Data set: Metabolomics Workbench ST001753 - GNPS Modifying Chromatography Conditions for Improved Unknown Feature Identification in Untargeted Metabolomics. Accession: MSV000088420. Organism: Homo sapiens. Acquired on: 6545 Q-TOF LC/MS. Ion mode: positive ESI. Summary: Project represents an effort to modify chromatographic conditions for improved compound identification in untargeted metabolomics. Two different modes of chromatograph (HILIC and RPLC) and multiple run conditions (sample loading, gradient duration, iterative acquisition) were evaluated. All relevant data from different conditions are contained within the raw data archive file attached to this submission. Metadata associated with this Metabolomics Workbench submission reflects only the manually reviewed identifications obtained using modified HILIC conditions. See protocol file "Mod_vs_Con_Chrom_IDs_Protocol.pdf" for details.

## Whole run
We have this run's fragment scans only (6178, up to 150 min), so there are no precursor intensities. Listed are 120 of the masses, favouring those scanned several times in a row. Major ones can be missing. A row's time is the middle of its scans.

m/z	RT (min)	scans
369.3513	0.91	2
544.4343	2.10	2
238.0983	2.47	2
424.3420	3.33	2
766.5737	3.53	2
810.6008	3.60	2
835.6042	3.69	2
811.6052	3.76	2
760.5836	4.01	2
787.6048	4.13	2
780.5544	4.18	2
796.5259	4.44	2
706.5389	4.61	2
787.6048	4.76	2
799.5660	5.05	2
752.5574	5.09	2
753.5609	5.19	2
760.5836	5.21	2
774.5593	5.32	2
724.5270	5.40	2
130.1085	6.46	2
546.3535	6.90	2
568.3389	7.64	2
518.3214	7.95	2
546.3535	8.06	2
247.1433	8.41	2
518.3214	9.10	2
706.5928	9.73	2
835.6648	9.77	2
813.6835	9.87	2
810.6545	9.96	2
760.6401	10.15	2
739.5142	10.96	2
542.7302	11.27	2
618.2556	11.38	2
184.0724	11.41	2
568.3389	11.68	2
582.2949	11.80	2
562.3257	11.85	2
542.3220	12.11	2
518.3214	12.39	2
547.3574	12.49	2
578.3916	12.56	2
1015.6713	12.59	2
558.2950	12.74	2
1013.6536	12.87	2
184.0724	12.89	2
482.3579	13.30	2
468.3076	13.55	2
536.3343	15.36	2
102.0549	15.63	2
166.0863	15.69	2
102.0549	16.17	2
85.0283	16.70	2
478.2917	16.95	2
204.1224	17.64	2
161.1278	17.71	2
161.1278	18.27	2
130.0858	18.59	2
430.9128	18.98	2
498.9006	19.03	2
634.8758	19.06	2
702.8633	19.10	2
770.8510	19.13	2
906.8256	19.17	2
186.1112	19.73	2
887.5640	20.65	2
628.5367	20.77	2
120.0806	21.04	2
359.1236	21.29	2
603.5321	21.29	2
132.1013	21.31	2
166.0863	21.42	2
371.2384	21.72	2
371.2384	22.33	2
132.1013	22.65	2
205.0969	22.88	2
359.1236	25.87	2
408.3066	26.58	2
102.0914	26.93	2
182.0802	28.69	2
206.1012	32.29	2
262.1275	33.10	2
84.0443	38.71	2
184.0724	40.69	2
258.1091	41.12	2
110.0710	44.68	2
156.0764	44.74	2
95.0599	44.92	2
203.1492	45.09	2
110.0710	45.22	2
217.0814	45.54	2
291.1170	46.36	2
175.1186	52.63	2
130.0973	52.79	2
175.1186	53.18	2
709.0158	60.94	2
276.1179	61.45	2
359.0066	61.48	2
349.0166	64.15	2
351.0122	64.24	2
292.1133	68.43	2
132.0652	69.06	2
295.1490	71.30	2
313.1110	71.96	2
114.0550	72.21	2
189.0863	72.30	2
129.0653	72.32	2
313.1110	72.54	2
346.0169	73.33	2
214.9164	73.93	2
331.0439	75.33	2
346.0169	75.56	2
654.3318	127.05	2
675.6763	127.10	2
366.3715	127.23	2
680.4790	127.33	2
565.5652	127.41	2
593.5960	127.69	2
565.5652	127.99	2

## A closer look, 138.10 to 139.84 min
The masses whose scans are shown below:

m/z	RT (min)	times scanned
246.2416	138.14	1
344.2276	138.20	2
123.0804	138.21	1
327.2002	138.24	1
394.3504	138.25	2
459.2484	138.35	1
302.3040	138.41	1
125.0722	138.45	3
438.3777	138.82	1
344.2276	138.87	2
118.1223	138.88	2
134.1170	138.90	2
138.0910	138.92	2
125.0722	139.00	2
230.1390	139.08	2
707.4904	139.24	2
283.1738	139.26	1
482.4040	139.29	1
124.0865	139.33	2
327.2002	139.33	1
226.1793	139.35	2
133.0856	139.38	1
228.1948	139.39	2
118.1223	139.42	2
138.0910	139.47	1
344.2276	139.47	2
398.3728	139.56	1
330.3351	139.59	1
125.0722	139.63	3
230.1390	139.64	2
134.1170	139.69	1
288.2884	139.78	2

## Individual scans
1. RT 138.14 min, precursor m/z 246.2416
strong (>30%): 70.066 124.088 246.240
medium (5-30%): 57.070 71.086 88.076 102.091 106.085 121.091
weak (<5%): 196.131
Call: Low-mass fragments fit 106.085 C4H12NO2+, 102.091 C5H12NO+, 88.076 C4H10NO+, 71.086 C5H11+, 57.070 C4H9+. No confident formula. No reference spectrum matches.

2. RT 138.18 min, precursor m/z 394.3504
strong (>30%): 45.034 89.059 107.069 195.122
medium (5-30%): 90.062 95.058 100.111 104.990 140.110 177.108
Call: C21H48NO5+; most likely C21H44O5 as [M+NH4]+. No structure assigned. This scan alone may not settle the call.
Peak assignments: 195.122: C8H19O5+; 45.034: C2H5O+
Structure candidates for C21H44O5 [M+NH4]+, most likely first: 2-[2-[2-(2-tridecoxyethoxy)ethoxy]ethoxy]ethanol, CCCCCCCCCCCCCOCCOCCOCCOCCO (12%); 2-[2-[2-(2-tridecan-7-yloxyethoxy)ethoxy]ethoxy]ethanol, CCCCCCC(CCCCCC)OCCOCCOCCOCCO (6%); CCCCCCCCCCCC(C)OCCOCCOCCOCCO (in silico) (4%); none of these (78%)

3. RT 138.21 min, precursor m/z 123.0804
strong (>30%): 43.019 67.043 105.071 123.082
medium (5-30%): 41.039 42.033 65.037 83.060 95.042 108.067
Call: Low-mass fragments fit 83.060 C4H7N2+, 41.039 C3H5+. No confident formula. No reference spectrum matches.

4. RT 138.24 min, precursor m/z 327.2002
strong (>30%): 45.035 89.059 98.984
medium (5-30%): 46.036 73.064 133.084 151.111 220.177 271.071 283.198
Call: Tentative composition C14H31O8+. Another ion of the same compound would help confirm this.

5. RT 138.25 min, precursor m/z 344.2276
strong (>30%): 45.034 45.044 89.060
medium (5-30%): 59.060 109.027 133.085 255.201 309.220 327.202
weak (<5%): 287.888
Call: Tentative formulas, best first: C15H30N5O4+ 0.70. If right, neutral C15H29N5O4, [M+H]+. Assuming C15H30N5O4+: assigned product ions: 327.202 C15H27N4O4+, 59.060 C2H7N2+, 45.034 C2H5O+. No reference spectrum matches.

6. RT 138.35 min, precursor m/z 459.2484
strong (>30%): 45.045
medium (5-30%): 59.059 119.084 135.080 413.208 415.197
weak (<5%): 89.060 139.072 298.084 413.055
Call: Tentative formulas, best first: C25H35N2O6+ 0.14. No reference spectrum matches.

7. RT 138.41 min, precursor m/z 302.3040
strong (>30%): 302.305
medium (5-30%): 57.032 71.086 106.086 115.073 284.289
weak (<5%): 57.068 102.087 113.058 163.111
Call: Composition C18H40NO2+; not identified further.
Peak assignments: 302.305: C18H40NO2+ (precursor); 106.086: C4H12NO2+; 71.086: C5H11+; 57.032: C3H5O+

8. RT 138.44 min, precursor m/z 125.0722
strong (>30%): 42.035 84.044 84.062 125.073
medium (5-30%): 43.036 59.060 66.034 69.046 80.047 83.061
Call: Low-mass fragments fit 83.061 C4H7N2+, 66.034 C4H4N+, 59.060 C2H7N2+, 42.035 C2H4N+. No confident formula. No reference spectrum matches.

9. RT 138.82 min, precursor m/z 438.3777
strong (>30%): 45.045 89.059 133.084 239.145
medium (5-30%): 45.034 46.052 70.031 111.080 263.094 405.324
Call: Tentative composition C23H52NO6+.

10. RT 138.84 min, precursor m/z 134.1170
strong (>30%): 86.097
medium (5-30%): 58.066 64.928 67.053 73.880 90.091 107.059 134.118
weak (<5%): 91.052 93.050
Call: Tentative composition C6H16NO2+. This spectrum alone may not be enough to confirm it.
Peak assignments: 134.118: C6H16NO2+ (precursor); 90.091: C4H12NO+ loss of C2H4O; 86.097: C5H12N+ loss of CH4O2; 67.053: C5H7+

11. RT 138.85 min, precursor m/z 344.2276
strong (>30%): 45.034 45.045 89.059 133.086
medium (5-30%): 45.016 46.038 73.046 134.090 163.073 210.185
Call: Low-mass fragments fit 133.086 C6H13O3+, 89.059 C4H9O2+, 45.034 C2H5O+. No confident formula. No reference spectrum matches.

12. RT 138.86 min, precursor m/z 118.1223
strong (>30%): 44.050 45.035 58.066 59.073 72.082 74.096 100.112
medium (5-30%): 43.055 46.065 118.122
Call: N,N-Diethylethanolamine, C6H15NO, [M+H]+, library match (level 2). SMILES OCCN(CC)CC.
Peak assignments: 118.122: C6H16NO+ (precursor); 100.112: C6H14N+ loss of H2O; 74.096: C4H12N+ loss of C2H4O; 72.082: C4H10N+ loss of C2H6O; 58.066: C3H8N+ loss of C3H8O; 46.065: C2H8N+ loss of C4H8O; 44.050: C2H6N+ loss of C4H10O

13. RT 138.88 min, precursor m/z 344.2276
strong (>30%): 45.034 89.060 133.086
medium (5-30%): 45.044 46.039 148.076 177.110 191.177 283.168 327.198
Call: Best structure, with high confidence: heptaethylene glycol, OCCOCCOCCOCCOCCOCCOCCO (C14H30O8, [M+NH4]+).
Peak assignments: 133.086: C6H13O3+ from *CCOCCOCCO; 89.060: C4H9O2+ from *CCOCCO; 45.034: C2H5O+
Structure candidates for C14H30O8 [M+NH4]+, most likely first: heptaethylene glycol, OCCOCCOCCOCCOCCOCCOCCO (95%); none of these (5%)

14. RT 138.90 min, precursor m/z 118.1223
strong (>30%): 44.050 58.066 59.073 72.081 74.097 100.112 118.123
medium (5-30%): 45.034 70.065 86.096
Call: N,N-Diethylethanolamine, C6H15NO, [M+H]+, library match (level 2). SMILES CCN(CC)CCO.
Peak assignments: 118.123: C6H16NO+ (precursor); 100.112: C6H14N+ loss of H2O; 74.097: C4H12N+ loss of C2H4O; 72.081: C4H10N+ loss of C2H6O; 70.065: C4H8N+; 58.066: C3H8N+ loss of C3H8O; 45.034: C2H5O+ loss of C4H11N; 44.050: C2H6N+ loss of C4H10O

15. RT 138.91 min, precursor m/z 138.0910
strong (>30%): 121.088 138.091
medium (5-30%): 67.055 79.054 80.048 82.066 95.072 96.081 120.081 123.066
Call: C8H12NO+; most likely C8H11NO as [M+H]+. No structure assigned.
Peak assignments: 138.091: C8H12NO+ (precursor); 121.088: C8H11N+•; 120.081: C8H10N+ loss of H2O; 96.081: C6H10N+ loss of C2H2O; 80.048: C5H6N+ loss of C3H6O; 79.054: C6H7+ loss of C2H5NO; 67.055: C5H7+ loss of C3H5NO
Structure candidates, most likely first: 2,4,6-Trimethylpyridine 1-oxide, Cc1cc(C)[n+]([O-])c(C)c1 as [M+H]+ (25%); 1-hydroxy-2,4,5-trimethylpyridin-1-ium, Cc1cc(C)[n+](O)cc1C as [M]+ (13%); 1-hydroxy-2,3,6-trimethylpyridin-1-ium, Cc1ccc(C)[n+](O)c1C as [M]+ (9%); 1-hydroxy-2,3,4-trimethylpyridin-1-ium, Cc1cc[n+](O)c(C)c1C as [M]+ (7%); 2,3,5-trimethyl-1-oxidopyridin-1-ium, Cc1cc(C)c(C)[n+]([O-])c1 as [M+H]+ (4%); none of these (42%)

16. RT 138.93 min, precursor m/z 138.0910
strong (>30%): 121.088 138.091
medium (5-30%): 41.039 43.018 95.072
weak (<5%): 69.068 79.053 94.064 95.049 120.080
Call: C8H12NO+; most likely C8H11NO as [M+H]+. No structure assigned.
Peak assignments: 138.091: C8H12NO+ (precursor); 121.088: C8H11N+•; 120.080: C8H10N+ loss of H2O; 95.049: C6H7O+ loss of C2H5N; 43.018: C2H3O+ loss of C6H9N; 41.039: C3H5+ loss of C5H7NO
Structure candidates, most likely first: 2,4,6-Trimethylpyridine 1-oxide, Cc1cc(C)[n+]([O-])c(C)c1 as [M+H]+ (25%); 1-hydroxy-2,4,5-trimethylpyridin-1-ium, Cc1cc(C)[n+](O)cc1C as [M]+ (13%); 1-hydroxy-2,3,6-trimethylpyridin-1-ium, Cc1ccc(C)[n+](O)c1C as [M]+ (9%); 1-hydroxy-2,3,4-trimethylpyridin-1-ium, Cc1cc[n+](O)c(C)c1C as [M]+ (7%); 2,3,5-trimethyl-1-oxidopyridin-1-ium, Cc1cc(C)c(C)[n+]([O-])c1 as [M+H]+ (4%); none of these (42%)

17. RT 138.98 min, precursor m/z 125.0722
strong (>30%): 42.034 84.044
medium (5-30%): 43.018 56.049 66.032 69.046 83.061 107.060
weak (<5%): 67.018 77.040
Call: Composition C6H9N2O+; not identified further.
Peak assignments: 107.060: C6H7N2+ loss of H2O; 84.044: C4H6NO+ loss of C2H3N; 83.061: C4H7N2+ loss of C2H2O; 67.018: C4H3O+ loss of C2H6N2; 56.049: C3H6N+ loss of C3H3NO; 43.018: C2H3O+ loss of C4H6N2; 42.034: C2H4N+ loss of C4H5NO

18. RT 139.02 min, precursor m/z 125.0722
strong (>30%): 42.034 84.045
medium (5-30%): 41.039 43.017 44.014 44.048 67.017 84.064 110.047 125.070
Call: Composition C6H9N2O+; not identified further.
Peak assignments: 125.070: C6H9N2O+ (precursor); 84.045: C4H6NO+ loss of C2H3N; 67.017: C4H3O+ loss of C2H6N2; 43.017: C2H3O+ loss of C4H6N2; 42.034: C2H4N+ loss of C4H5NO; 41.039: C3H5+ loss of C3H4N2O

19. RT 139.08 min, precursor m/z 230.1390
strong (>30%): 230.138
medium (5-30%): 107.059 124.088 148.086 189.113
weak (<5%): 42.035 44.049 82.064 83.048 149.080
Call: Composition C12H16N5+; not identified further.
Peak assignments: 230.138: C12H16N5+ (precursor); 189.113: C10H13N4+ loss of C2H3N; 148.086: C8H10N3+ loss of C4H6N2; 124.088: C6H10N3+; 107.059: C6H7N2+; 82.064: C5H8N+; 44.049: C2H6N+

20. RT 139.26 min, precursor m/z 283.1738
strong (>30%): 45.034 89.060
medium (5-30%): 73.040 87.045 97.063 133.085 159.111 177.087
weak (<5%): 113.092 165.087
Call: Best structure, with high confidence: Hexaethylene glycol, OCCOCCOCCOCCOCCOCCO (C12H26O7, [M+H]+). Class: Organooxygen compounds.
Peak assignments: 133.085: C6H13O3+ from *CCOCCOCCO; 89.060: C4H9O2+ from *CCOCCO; 87.045: C4H7O2+; 45.034: C2H5O+
Structure candidates for C12H26O7 [M+H]+, most likely first: Hexaethylene glycol, OCCOCCOCCOCCOCCOCCO (94%); none of these (6%)

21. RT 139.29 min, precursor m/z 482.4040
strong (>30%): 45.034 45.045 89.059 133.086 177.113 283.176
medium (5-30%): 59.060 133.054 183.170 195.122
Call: C25H56NO7+; most likely C25H52O7 as [M+NH4]+. No structure assigned. Class: Organooxygen compounds.
Peak assignments: 283.176: C12H27O7+; 195.122: C8H19O5+; 45.034: C2H5O+
Structure candidates for C25H52O7 [M+NH4]+, most likely first: CCCCCCCCCCCCCOCCOCCOCCOCCOCCOCCO (12%); CCCCCCCCCCCC(C)OCCOCCOCCOCCOCCOCCO (in silico) (7%); none of these (81%)

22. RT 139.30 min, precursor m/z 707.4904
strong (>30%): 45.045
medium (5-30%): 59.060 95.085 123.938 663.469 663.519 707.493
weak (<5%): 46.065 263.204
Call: Low-mass fragments fit 95.085 C7H11+, 59.060 C2H7N2+. No confident formula. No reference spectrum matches.

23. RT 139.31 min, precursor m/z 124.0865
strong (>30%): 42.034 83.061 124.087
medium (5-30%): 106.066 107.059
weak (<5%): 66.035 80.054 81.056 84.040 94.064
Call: Composition C6H10N3+; not identified further.
Peak assignments: 124.087: C6H10N3+ (precursor); 107.059: C6H7N2+ loss of NH3; 83.061: C4H7N2+ loss of C2H3N; 42.034: C2H4N+ loss of C4H6N2

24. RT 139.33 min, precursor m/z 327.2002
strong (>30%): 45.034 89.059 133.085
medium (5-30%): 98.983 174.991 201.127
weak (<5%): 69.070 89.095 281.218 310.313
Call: [M+H]+ of C14H30O8; best candidate, uncertain: heptaethylene glycol, OCCOCCOCCOCCOCCOCCOCCO. This spectrum alone may not be enough to confirm it.
Peak assignments: 89.059: C4H9O2+; 69.070: C5H9+; 45.034: C2H5O+
Structure candidates for C14H30O8 [M+H]+, most likely first: heptaethylene glycol, OCCOCCOCCOCCOCCOCCOCCO (60%); none of these (40%)

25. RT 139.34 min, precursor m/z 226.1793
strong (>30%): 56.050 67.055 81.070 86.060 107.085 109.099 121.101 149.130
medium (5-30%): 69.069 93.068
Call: Composition C13H24NO2+; not identified further.
Peak assignments: 121.101: C9H13+; 107.085: C8H11+; 86.060: C4H8NO+; 81.070: C6H9+; 67.055: C5H7+; 56.050: C3H6N+

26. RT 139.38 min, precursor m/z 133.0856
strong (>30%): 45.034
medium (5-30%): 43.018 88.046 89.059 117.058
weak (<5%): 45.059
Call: Composition C6H13O3+; not identified further.
Peak assignments: 89.059: C4H9O2+ loss of C2H4O; 45.034: C2H5O+ loss of C4H8O2; 43.018: C2H3O+ loss of C4H10O2
Structure candidates for C6H12O3 [M+H]+, most likely first: 9-Crown-3, C1COCCOCCO1 (22%); Paraldehyde, CC1OC(C)OC(C)O1 (17%); none of these (61%)

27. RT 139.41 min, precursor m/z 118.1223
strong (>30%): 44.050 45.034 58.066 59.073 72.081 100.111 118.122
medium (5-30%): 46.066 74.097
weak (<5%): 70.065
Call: Putatively N,N-Diethylethanolamine (C6H15NO, [M+H]+): CCN(CC)CCO.
Peak assignments: 118.122: C6H16NO+ (precursor); 100.111: C6H14N+ loss of H2O; 74.097: C4H12N+ loss of C2H4O; 72.081: C4H10N+ loss of C2H6O; 70.065: C4H8N+; 58.066: C3H8N+ loss of C3H8O; 46.066: C2H8N+ loss of C4H8O; 45.034: C2H5O+ loss of C4H11N; 44.050: C2H6N+ loss of C4H10O

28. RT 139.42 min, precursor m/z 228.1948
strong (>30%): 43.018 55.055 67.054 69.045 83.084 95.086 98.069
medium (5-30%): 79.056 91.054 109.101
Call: Composition C13H26NO2+; not identified further.
Peak assignments: 109.101: C8H13+; 95.086: C7H11+; 91.054: C7H7+; 67.054: C5H7+; 55.055: C4H7+; 43.018: C2H3O+

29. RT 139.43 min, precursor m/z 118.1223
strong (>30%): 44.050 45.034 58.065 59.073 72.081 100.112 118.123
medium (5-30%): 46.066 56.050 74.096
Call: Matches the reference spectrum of N,N-Diethylethanolamine. Formula C6H15NO, ion [M+H]+, structure C(C)N(CC)CCO. Isomers are not excluded.
Peak assignments: 118.123: C6H16NO+ (precursor); 100.112: C6H14N+ loss of H2O; 74.096: C4H12N+ loss of C2H4O; 72.081: C4H10N+ loss of C2H6O; 58.065: C3H8N+ loss of C3H8O; 56.050: C3H6N+; 46.066: C2H8N+ loss of C4H8O; 45.034: C2H5O+ loss of C4H11N; 44.050: C2H6N+ loss of C4H10O

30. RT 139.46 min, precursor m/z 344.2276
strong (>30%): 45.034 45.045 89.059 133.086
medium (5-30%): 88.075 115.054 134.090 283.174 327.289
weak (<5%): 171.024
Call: Best structure, with high confidence: heptaethylene glycol, OCCOCCOCCOCCOCCOCCOCCO (C14H30O8, [M+NH4]+).
Peak assignments: 283.174: C12H27O7+ from *OCCOCCOCCOCCOCCOCCO; 133.086: C6H13O3+ from *CCOCCOCCO; 115.054: C9H7+; 89.059: C4H9O2+ from *CCOCCO; 45.034: C2H5O+
Structure candidates for C14H30O8 [M+NH4]+, most likely first: heptaethylene glycol, OCCOCCOCCOCCOCCOCCOCCO (95%); none of these (5%)

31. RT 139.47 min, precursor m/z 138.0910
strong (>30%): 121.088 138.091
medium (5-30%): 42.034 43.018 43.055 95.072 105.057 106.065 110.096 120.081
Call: C8H12NO+; most likely C8H11NO as [M+H]+. No structure assigned.
Peak assignments: 138.091: C8H12NO+ (precursor); 121.088: C8H11N+•; 120.081: C8H10N+ loss of H2O; 110.096: C7H12N+ loss of CO; 106.065: C7H8N+ loss of CH4O; 105.057: C7H7N+•; 43.055: C3H7+ loss of C5H5NO; 43.018: C2H3O+ loss of C6H9N; 42.034: C2H4N+ loss of C6H8O
Structure candidates, most likely first: 2,4,6-Trimethylpyridine 1-oxide, Cc1cc(C)[n+]([O-])c(C)c1 as [M+H]+ (25%); 1-hydroxy-2,4,5-trimethylpyridin-1-ium, Cc1cc(C)[n+](O)cc1C as [M]+ (13%); 1-hydroxy-2,3,6-trimethylpyridin-1-ium, Cc1ccc(C)[n+](O)c1C as [M]+ (9%); 1-hydroxy-2,3,4-trimethylpyridin-1-ium, Cc1cc[n+](O)c(C)c1C as [M]+ (7%); 2,3,5-trimethyl-1-oxidopyridin-1-ium, Cc1cc(C)c(C)[n+]([O-])c1 as [M+H]+ (4%); none of these (42%)

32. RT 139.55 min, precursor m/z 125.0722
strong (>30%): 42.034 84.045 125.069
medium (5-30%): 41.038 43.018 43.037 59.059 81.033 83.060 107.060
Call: Composition C6H9N2O+; not identified further.
Peak assignments: 125.069: C6H9N2O+ (precursor); 107.060: C6H7N2+ loss of H2O; 84.045: C4H6NO+ loss of C2H3N; 83.060: C4H7N2+ loss of C2H2O; 81.033: C5H5O+ loss of CH4N2; 59.059: C2H7N2+ loss of C4H2O; 43.018: C2H3O+ loss of C4H6N2; 42.034: C2H4N+ loss of C4H5NO; 41.038: C3H5+ loss of C3H4N2O

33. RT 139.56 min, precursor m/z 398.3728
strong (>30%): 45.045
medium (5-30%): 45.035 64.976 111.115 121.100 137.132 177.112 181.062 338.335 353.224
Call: Low-mass fragments fit 137.132 C10H17+. Tentative formulas, best first: C23H48N3O2+ 0.19. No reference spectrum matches.

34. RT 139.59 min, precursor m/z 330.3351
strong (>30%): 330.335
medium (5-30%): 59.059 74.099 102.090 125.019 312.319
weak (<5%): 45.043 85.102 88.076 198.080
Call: Low-mass fragments fit 88.076 C4H10NO+, 85.102 C6H13+. No confident formula. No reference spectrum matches.

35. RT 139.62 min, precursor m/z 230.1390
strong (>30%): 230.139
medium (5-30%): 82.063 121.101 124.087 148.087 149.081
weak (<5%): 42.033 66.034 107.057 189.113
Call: Composition C12H16N5+; not identified further. Class: Diazines.
Peak assignments: 230.139: C12H16N5+ (precursor); 189.113: C10H13N4+ loss of C2H3N; 149.081: C7H9N4+ loss of C5H7N; 148.087: C8H10N3+ loss of C4H6N2; 124.087: C6H10N3+; 121.101: C9H13+; 66.034: C4H4N+; 42.033: C2H4N+

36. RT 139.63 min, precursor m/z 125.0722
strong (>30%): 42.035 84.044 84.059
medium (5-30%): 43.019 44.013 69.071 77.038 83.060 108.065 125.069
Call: Composition C6H9N2O+; not identified further.
Peak assignments: 84.044: C4H6NO+ loss of C2H3N; 83.060: C4H7N2+ loss of C2H2O; 44.013: CH2NO+ loss of C5H7N; 42.035: C2H4N+ loss of C4H5NO

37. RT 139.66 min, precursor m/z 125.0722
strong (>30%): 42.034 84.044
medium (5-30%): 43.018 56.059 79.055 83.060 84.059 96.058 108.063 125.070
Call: Composition C6H9N2O+; not identified further.
Peak assignments: 125.070: C6H9N2O+ (precursor); 84.044: C4H6NO+ loss of C2H3N; 83.060: C4H7N2+ loss of C2H2O; 43.018: C2H3O+ loss of C4H6N2; 42.034: C2H4N+ loss of C4H5NO

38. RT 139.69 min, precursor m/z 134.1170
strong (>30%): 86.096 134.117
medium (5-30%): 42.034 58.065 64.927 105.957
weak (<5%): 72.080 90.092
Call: C6H16NO2+; most likely C6H15NO2 as [M+H]+. No structure assigned.
Peak assignments: 134.117: C6H16NO2+ (precursor); 86.096: C5H12N+ loss of CH4O2; 58.065: C3H8N+ loss of C3H8O2; 42.034: C2H4N+

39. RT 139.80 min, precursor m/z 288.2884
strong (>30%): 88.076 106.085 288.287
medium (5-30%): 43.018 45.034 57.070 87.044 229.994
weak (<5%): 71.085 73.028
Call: Composition C17H38NO2+; not identified further.
Peak assignments: 288.287: C17H38NO2+ (precursor); 87.044: C4H7O2+; 73.028: C3H5O2+; 71.085: C5H11+; 57.070: C4H9+; 45.034: C2H5O+; 43.018: C2H3O+

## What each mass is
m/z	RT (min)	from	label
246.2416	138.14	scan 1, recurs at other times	unknown (perhaps background, or a peak's tail)
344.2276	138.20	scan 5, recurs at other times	unknown (perhaps background, or a peak's tail)
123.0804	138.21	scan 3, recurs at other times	unknown (perhaps background, or a peak's tail)
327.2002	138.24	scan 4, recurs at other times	tentatively C14H31O8+ (perhaps background, or a peak's tail)
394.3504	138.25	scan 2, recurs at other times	probably C21H44O5 [M+NH4]+ (perhaps background, or a peak's tail)
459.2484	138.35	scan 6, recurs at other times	unknown (perhaps background, or a peak's tail)
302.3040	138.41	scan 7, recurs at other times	C18H40NO2+ (perhaps background, or a peak's tail)
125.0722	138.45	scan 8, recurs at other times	unknown (perhaps background, or a peak's tail)
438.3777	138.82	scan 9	tentatively C23H52NO6+
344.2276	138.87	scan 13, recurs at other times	heptaethylene glycol, C14H30O8 [M+NH4]+, usually a lab contaminant (perhaps background, or a peak's tail)
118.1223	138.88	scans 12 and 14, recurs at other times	putatively N,N-Diethylethanolamine, C6H15NO [M+H]+, usually a lab contaminant (perhaps background, or a peak's tail)
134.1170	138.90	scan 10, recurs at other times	tentatively C6H16NO2+ (perhaps background, or a peak's tail)
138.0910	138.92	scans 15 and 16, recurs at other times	probably C8H11NO [M+H]+ (perhaps background, or a peak's tail)
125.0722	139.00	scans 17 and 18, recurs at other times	C6H9N2O+ (perhaps background, or a peak's tail)
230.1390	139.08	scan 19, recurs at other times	C12H16N5+ (perhaps background, or a peak's tail)
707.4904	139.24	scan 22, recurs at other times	unknown (perhaps background, or a peak's tail)
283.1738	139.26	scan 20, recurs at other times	Hexaethylene glycol, C12H26O7 [M+H]+, usually a lab contaminant (perhaps background, or a peak's tail)
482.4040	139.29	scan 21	probably C25H52O7 [M+NH4]+
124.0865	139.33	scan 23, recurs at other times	C6H10N3+ (perhaps background, or a peak's tail)
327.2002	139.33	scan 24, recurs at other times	tentatively heptaethylene glycol, C14H30O8 [M+H]+, usually a lab contaminant (perhaps background, or a peak's tail)
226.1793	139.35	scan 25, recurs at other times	C13H24NO2+ (perhaps background, or a peak's tail)
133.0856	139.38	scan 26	C6H13O3+
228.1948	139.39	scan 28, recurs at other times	C13H26NO2+ (perhaps background, or a peak's tail)
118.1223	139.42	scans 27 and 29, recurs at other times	putatively N,N-Diethylethanolamine, C6H15NO [M+H]+, usually a lab contaminant (perhaps background, or a peak's tail)
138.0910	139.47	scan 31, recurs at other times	probably C8H11NO [M+H]+ (perhaps background, or a peak's tail)
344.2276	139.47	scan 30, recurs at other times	heptaethylene glycol, C14H30O8 [M+NH4]+, usually a lab contaminant (perhaps background, or a peak's tail)
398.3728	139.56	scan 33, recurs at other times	unknown (perhaps background, or a peak's tail)
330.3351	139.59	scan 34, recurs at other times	unknown (perhaps background, or a peak's tail)
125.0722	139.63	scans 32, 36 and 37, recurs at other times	C6H9N2O+ (perhaps background, or a peak's tail)
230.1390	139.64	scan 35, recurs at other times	C12H16N5+ (perhaps background, or a peak's tail)
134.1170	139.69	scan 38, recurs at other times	probably C6H15NO2 [M+H]+ (perhaps background, or a peak's tail)
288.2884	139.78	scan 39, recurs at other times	C17H38NO2+ (perhaps background, or a peak's tail)